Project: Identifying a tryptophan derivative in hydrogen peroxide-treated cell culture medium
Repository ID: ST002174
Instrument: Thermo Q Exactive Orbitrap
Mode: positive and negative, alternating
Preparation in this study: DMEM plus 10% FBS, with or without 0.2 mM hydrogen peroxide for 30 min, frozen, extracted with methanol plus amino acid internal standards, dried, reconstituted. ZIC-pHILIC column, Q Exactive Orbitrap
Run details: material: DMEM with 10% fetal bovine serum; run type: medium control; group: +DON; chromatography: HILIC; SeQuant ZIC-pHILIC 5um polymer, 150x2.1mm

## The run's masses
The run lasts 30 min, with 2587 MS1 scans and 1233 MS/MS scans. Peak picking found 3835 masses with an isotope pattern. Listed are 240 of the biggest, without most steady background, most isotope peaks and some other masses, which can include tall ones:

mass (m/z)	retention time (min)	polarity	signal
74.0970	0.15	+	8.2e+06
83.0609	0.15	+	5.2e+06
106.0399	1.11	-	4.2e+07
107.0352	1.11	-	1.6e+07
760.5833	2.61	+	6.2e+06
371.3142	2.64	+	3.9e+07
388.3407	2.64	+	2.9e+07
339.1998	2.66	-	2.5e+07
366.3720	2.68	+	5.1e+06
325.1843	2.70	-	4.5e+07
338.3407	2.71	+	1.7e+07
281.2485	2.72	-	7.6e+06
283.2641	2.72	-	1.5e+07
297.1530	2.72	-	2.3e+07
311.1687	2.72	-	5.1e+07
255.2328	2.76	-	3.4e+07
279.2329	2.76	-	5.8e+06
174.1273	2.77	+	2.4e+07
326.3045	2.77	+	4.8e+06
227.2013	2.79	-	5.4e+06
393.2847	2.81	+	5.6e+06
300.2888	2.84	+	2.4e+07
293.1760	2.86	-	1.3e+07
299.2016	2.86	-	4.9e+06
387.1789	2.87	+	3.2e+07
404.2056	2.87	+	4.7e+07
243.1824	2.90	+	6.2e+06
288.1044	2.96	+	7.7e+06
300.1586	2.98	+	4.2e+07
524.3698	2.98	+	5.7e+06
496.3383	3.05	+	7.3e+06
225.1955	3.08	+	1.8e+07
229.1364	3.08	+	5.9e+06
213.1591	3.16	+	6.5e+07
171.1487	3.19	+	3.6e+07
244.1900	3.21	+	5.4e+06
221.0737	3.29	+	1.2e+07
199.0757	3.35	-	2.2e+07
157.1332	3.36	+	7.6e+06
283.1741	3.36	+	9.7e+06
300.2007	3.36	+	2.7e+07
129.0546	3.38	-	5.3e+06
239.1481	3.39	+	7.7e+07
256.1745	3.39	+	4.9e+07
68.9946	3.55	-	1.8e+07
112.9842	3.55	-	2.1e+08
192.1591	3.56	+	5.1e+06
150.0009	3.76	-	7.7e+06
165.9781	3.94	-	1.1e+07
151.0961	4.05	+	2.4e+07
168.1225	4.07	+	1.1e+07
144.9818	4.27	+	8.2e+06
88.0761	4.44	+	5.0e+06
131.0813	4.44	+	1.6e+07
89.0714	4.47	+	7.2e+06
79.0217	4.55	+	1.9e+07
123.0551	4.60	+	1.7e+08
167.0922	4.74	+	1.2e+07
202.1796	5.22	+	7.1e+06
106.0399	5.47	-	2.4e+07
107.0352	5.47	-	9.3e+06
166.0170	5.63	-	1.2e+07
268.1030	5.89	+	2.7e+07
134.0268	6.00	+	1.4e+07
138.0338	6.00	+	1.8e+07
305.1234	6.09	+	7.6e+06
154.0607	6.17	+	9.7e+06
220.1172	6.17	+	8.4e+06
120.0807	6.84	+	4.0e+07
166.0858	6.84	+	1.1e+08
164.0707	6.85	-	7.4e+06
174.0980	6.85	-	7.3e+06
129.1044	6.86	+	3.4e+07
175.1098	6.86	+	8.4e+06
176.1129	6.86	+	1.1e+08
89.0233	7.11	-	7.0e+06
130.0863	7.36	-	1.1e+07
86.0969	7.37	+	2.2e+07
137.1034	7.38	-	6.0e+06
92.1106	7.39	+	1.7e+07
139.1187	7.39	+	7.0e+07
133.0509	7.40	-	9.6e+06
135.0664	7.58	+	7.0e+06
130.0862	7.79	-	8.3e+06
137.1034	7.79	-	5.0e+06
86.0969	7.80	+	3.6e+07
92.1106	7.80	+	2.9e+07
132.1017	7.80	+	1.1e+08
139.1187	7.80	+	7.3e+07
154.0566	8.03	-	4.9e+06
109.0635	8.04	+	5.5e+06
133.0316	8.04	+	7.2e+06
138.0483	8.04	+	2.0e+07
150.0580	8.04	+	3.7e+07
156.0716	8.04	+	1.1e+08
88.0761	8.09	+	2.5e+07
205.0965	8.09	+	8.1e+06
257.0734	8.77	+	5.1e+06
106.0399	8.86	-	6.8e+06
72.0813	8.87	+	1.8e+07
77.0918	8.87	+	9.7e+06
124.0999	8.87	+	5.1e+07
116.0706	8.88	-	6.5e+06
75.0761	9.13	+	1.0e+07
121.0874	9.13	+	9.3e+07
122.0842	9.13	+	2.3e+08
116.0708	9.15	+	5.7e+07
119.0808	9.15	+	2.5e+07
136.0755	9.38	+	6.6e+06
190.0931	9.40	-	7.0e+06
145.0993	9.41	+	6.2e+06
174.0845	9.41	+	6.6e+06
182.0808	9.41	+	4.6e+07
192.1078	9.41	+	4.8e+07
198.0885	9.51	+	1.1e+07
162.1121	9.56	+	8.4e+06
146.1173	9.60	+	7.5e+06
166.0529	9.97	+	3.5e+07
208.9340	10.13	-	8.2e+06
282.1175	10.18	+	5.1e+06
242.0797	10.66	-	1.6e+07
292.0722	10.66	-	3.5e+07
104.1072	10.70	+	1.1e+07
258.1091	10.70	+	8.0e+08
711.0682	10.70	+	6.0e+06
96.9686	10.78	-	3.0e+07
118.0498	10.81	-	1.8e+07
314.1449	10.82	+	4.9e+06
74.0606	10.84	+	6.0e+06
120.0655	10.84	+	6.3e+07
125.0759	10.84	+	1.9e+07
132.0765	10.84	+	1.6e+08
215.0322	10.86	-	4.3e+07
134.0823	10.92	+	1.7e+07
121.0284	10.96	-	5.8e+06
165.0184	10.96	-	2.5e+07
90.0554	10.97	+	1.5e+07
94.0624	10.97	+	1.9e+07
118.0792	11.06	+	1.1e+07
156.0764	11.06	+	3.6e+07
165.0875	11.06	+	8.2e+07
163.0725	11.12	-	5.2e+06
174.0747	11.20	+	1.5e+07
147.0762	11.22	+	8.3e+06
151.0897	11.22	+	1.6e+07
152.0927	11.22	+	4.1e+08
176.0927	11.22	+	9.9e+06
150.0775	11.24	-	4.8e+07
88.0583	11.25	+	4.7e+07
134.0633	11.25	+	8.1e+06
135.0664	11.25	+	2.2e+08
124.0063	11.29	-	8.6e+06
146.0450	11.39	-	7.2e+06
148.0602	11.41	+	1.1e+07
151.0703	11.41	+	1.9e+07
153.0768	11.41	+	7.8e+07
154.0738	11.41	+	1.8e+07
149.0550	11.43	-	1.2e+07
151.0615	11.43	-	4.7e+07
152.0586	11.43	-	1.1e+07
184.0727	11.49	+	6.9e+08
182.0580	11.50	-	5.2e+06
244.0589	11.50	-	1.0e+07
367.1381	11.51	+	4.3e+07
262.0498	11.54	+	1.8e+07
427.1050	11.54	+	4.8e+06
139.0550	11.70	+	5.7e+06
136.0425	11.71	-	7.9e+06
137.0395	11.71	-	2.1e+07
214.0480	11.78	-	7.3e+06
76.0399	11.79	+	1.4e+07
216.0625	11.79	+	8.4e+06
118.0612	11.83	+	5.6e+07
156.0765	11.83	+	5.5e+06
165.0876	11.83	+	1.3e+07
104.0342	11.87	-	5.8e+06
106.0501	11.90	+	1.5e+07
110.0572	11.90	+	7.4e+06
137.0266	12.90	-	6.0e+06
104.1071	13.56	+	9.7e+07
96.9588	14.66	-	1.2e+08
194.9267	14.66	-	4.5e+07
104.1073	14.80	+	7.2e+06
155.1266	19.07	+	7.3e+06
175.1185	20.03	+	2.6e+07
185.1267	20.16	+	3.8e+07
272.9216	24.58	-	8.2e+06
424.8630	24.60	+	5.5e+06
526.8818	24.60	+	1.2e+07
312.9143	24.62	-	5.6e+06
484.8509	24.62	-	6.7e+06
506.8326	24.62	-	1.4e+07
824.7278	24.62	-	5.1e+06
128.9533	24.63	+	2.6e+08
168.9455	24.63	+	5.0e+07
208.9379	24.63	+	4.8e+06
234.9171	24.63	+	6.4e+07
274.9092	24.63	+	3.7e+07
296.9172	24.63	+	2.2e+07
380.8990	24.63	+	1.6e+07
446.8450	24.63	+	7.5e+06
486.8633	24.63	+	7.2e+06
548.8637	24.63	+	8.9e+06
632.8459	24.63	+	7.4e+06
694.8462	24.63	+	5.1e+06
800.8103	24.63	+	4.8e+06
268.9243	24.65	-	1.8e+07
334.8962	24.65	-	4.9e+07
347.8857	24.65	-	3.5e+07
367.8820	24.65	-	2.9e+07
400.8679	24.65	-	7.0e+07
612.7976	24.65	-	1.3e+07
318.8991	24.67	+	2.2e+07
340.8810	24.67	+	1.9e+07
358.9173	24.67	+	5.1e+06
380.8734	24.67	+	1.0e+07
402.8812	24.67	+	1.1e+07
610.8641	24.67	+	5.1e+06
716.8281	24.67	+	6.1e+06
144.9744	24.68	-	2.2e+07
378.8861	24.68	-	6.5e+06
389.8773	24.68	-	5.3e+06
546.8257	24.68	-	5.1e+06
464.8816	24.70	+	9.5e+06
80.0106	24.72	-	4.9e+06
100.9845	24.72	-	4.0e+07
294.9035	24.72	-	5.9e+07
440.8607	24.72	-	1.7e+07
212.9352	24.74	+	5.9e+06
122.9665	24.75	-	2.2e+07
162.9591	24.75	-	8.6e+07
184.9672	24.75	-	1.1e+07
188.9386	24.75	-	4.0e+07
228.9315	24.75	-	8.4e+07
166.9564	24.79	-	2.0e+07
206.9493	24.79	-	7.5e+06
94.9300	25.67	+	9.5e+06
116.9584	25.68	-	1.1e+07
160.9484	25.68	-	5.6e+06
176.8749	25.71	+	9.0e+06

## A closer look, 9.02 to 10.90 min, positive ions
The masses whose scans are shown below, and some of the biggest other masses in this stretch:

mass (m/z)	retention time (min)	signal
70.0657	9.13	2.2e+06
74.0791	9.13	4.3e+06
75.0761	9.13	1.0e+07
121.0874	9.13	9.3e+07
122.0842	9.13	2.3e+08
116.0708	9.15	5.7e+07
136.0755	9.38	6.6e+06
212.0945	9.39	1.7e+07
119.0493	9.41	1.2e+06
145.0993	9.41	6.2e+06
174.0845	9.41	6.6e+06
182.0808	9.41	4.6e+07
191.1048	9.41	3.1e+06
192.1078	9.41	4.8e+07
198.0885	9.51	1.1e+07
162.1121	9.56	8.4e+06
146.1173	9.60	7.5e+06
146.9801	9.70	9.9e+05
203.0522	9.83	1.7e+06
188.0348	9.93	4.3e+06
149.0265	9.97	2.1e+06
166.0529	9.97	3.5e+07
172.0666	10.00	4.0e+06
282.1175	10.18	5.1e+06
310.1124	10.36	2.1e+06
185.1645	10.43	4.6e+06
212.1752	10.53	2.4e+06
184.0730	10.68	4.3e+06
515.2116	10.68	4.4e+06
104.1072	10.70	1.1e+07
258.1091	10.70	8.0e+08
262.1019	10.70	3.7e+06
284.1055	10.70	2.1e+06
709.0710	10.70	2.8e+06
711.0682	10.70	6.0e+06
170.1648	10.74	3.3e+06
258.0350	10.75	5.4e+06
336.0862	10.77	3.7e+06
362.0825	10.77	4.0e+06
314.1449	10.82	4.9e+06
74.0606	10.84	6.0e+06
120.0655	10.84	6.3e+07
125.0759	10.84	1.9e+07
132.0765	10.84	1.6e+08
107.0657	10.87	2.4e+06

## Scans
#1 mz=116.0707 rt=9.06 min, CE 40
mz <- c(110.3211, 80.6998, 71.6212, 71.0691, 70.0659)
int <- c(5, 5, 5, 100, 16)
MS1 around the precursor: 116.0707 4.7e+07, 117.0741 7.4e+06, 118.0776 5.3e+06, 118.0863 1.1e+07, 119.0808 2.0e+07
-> Ion C5H10NO2+, likely [M+H]+ of C5H9NO2; structure open. Much of the strong signal is not assigned to this ion.

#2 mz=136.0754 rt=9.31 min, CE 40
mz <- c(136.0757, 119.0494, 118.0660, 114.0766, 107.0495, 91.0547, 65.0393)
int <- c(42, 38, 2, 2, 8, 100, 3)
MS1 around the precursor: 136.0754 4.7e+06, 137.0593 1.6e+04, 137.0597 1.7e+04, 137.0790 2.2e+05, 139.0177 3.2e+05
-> The ion is C8H10NO+. Estimated probability 1.00.
Peak assignments: 91.0547: C7H7+ loss of CH3NO | 107.0495: C7H7O+ loss of CH3N | 119.0494: C8H7O+ loss of NH3 | 136.0757: precursor

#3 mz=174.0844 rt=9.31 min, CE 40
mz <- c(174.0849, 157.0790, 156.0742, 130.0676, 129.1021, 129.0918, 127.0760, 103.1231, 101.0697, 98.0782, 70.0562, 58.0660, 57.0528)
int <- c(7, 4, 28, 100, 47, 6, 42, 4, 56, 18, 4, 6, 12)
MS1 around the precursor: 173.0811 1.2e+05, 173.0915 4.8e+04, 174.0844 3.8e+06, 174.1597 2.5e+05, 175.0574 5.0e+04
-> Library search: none. No formula scored well. Precursor loses H2O to 156.0742.

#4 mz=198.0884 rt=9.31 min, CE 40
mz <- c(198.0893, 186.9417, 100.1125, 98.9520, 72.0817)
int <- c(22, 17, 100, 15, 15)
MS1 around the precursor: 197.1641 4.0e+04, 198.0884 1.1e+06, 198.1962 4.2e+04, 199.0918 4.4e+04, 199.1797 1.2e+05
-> Ion C6H17NO4P+, likely [M+H]+ of C6H16NO4P; structure open. Estimated probability 0.81. Class: Organic phosphoric acids and derivatives.
Peak assignments: 72.0817: C4H10N+ | 100.1125: C6H14N+ loss of H3PO4 | 198.0893: precursor
Chance of each structure for C6H16NO4P [M+H]+: 11% 2-(diethylamino)ethyl dihydrogen phosphate, CCN(CC)CCOP(=O)(O)O (in silico) | 3% 2-(butylamino)ethyl dihydrogen phosphate, CCCCNCCOP(=O)(O)O | 86% other

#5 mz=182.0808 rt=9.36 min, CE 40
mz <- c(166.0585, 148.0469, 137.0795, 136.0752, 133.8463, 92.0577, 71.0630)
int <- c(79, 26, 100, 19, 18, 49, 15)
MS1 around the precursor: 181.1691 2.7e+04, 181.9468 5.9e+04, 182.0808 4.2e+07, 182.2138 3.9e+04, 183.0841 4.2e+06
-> The ion is C9H12NO3+. This scan alone may not settle the call. Much of the strong signal is not assigned to this ion.

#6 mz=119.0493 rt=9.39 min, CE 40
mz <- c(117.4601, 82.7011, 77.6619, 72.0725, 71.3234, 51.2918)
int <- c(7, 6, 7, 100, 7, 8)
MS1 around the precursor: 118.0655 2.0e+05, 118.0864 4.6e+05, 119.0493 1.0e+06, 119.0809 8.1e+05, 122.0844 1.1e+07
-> Appears at about the same time as scan 2, which has this ion among its fragments, so it may be a piece broken off in the ion source. Going by this scan only: Ion formula probably C8H7O+. May be an in-source fragment. Much of the strong signal is not assigned to this ion.

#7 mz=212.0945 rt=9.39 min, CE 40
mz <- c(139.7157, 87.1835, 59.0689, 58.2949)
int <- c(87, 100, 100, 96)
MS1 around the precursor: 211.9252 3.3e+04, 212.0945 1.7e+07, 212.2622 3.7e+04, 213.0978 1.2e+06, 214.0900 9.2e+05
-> The ion is C7H18NO4S+. This scan alone may not settle the call. Much of the strong signal is not assigned to this ion.

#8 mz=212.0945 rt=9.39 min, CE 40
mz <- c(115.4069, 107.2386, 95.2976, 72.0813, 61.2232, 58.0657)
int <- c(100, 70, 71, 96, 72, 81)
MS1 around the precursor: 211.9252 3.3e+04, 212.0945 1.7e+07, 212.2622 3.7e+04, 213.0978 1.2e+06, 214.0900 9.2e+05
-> The ion is C7H18NO4S+. This scan alone may not settle the call. Much of the strong signal is not assigned to this ion.

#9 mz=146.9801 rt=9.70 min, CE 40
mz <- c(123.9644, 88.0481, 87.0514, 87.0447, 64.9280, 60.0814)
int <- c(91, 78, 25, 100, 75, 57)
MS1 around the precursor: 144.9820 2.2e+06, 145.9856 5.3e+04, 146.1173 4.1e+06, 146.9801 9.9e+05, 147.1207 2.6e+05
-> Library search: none. No formula scored well.

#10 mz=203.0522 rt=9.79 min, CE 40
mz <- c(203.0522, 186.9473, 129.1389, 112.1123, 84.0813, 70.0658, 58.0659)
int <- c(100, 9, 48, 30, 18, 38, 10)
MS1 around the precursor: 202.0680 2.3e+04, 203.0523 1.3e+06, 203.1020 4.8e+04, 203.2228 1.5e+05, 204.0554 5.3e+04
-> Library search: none. No formula scored well.

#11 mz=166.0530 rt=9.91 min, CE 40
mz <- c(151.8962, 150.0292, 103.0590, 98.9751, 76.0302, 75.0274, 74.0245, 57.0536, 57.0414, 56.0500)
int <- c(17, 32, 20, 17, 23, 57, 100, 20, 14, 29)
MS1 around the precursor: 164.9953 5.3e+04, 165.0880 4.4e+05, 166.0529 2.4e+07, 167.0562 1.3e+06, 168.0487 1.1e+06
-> [M+H]+ of C5H11NO3S, probably Methionine sulfoxide, C[S+]([O-])CCC(N)C(=O)O. This scan alone may not settle the call. Estimated probability 0.73.
Peak assignments: 56.0500: C3H6N+ | 74.0245: C2H4NO2+ loss of C3H8OS | 75.0274: C3H7S+ loss of C2H5NO3
Chance of each structure for C5H11NO3S [M+H]+: 73% Methionine sulfoxide, C[S+]([O-])CCC(N)C(=O)O | 27% other

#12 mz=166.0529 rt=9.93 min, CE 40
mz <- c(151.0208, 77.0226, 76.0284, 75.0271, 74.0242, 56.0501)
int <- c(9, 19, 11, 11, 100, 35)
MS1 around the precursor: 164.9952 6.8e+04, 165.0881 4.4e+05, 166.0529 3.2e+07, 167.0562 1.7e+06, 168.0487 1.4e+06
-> [M+H]+ of C5H11NO3S, probably Methionine sulfoxide, C[S+]([O-])CCC(N)C(=O)O. Estimated probability 0.79. Class: Carboxylic acids and derivatives.
Peak assignments: 56.0501: C3H6N+ | 74.0242: C2H4NO2+ loss of C3H8OS
Chance of each structure for C5H11NO3S [M+H]+: 79% Methionine sulfoxide, C[S+]([O-])CCC(N)C(=O)O | 21% other

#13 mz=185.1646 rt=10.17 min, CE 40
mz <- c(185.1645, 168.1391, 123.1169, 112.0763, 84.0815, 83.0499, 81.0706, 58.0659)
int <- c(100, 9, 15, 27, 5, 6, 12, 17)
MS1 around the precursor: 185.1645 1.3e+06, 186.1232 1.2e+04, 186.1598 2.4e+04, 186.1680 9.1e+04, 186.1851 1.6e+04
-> The ion is C10H21N2O+. Estimated probability 1.00.
Peak assignments: 58.0659: C3H8N+ | 81.0706: C6H9+ | 83.0499: C5H7O+ | 84.0815: C5H10N+ | 112.0763: C6H10NO+ loss of C4H11N | 123.1169: C9H15+ loss of CH6N2O | 168.1391: C10H18NO+ loss of NH3 | 185.1645: precursor

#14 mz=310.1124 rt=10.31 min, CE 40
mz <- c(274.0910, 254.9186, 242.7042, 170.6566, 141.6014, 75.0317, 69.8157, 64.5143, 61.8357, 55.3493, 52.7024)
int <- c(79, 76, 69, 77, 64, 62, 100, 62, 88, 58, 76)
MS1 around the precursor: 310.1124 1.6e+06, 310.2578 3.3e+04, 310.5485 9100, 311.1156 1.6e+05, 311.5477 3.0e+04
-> Ion formula probably C11H20NO9+. Much of the strong signal is not assigned to this ion.

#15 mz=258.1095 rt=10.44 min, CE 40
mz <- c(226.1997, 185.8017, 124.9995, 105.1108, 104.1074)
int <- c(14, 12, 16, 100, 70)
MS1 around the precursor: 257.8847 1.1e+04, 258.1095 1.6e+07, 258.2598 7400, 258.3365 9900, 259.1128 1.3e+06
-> The ion is C8H21NO6P+. Much of the strong signal is not assigned to this ion.

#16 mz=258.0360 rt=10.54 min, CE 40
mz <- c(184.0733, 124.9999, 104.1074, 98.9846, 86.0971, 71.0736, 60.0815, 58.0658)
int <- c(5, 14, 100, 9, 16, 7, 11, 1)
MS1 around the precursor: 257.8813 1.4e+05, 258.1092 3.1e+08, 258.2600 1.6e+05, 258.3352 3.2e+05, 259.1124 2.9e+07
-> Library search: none. No formula scored well. The spectrum may be mixed.

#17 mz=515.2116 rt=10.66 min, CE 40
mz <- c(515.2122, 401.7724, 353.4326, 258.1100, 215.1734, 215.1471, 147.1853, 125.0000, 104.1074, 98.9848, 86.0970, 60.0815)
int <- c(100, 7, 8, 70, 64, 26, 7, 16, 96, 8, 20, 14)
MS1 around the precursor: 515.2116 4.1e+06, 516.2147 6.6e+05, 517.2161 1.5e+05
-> The ion is C16H41N2O12P2+. Estimated probability 0.95. Class: Glycerophospholipids.
Peak assignments: 60.0815: C3H10N+ | 86.0970: C5H12N+ | 98.9848: H4O4P+ | 104.1074: C5H14NO+ | 125.0000: C2H6O4P+ | 258.1100: C12H18O6+• | 515.2122: precursor

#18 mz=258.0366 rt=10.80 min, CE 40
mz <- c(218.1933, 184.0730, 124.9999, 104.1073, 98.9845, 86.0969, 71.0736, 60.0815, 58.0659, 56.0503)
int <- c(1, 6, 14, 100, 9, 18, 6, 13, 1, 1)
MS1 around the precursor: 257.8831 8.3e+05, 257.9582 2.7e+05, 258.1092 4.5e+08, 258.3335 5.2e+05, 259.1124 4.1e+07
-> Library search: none. No formula scored well. The spectrum may be mixed.

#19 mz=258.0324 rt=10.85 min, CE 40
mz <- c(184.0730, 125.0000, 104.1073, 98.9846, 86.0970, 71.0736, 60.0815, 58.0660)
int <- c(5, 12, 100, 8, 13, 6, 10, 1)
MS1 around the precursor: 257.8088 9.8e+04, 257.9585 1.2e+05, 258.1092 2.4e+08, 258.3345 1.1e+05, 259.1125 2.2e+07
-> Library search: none. No formula scored well. The spectrum may be mixed.

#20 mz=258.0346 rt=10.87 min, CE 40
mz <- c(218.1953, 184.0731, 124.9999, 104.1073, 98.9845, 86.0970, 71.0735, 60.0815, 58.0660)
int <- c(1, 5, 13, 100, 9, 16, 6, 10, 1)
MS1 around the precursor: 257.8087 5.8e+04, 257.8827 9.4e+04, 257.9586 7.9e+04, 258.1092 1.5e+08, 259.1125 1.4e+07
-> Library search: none. No formula scored well. The spectrum may be mixed.

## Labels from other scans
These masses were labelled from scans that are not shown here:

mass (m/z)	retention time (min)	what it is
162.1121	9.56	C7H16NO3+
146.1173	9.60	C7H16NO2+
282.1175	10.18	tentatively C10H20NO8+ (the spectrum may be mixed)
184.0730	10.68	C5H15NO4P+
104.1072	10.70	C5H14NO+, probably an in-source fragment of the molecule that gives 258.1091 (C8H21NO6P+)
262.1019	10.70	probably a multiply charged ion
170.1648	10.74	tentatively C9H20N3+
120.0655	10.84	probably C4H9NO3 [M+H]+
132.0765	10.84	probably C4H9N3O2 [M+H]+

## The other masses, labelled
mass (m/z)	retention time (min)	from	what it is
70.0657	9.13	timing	probably an in-source fragment of the molecule that gives 116.0708 (C5H9NO2)
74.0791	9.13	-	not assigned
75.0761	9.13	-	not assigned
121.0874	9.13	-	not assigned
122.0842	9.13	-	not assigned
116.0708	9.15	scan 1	probably C5H9NO2 [M+H]+ (the spectrum may be mixed)
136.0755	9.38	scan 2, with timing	C8H10NO+, probably an in-source fragment of the molecule that gives 182.0808 (C9H12NO3+)
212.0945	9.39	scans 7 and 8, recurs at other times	probably C7H18NO4S+ (the spectrum may be mixed) (perhaps background, or a peak's tail)
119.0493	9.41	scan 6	tentatively C8H7O+ (the spectrum may be mixed)
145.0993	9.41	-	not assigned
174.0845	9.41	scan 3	not assigned
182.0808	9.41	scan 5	probably C9H12NO3+ (the spectrum may be mixed)
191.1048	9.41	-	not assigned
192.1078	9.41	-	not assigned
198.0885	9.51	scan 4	probably C6H16NO4P [M+H]+
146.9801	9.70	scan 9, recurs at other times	not assigned (perhaps background, or a peak's tail)
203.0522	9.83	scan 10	not assigned
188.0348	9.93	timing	probably [M+Na]+ of the molecule that gives 166.0529 (likely Methionine sulfoxide)
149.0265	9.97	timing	probably [M+H-NH3]+ of the molecule that gives 166.0529 (likely Methionine sulfoxide)
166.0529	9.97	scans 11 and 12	likely Methionine sulfoxide, C5H11NO3S [M+H]+
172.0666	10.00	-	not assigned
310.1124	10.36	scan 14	tentatively C11H20NO9+ (the spectrum may be mixed)
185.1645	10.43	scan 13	C10H21N2O+
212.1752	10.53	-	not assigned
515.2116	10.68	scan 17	C16H41N2O12P2+
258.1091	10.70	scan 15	probably C8H21NO6P+ (the spectrum may be mixed)
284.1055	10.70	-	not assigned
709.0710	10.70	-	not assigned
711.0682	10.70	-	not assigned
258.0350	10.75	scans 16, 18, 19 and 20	not assigned
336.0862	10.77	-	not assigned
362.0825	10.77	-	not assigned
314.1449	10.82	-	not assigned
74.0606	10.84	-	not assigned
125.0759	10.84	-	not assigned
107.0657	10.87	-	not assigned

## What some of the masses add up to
- At 9.15 min, 2 masses probably come from one molecule, C5H9NO2: 116.0708 [M+H]+ and 70.0657 fragment.
- At 9.97 min, 3 masses probably come from one molecule, likely Methionine sulfoxide (C5H11NO3S): 166.0529 [M+H]+, 188.0348 [M+Na]+ and 149.0265 [M+H-NH3]+.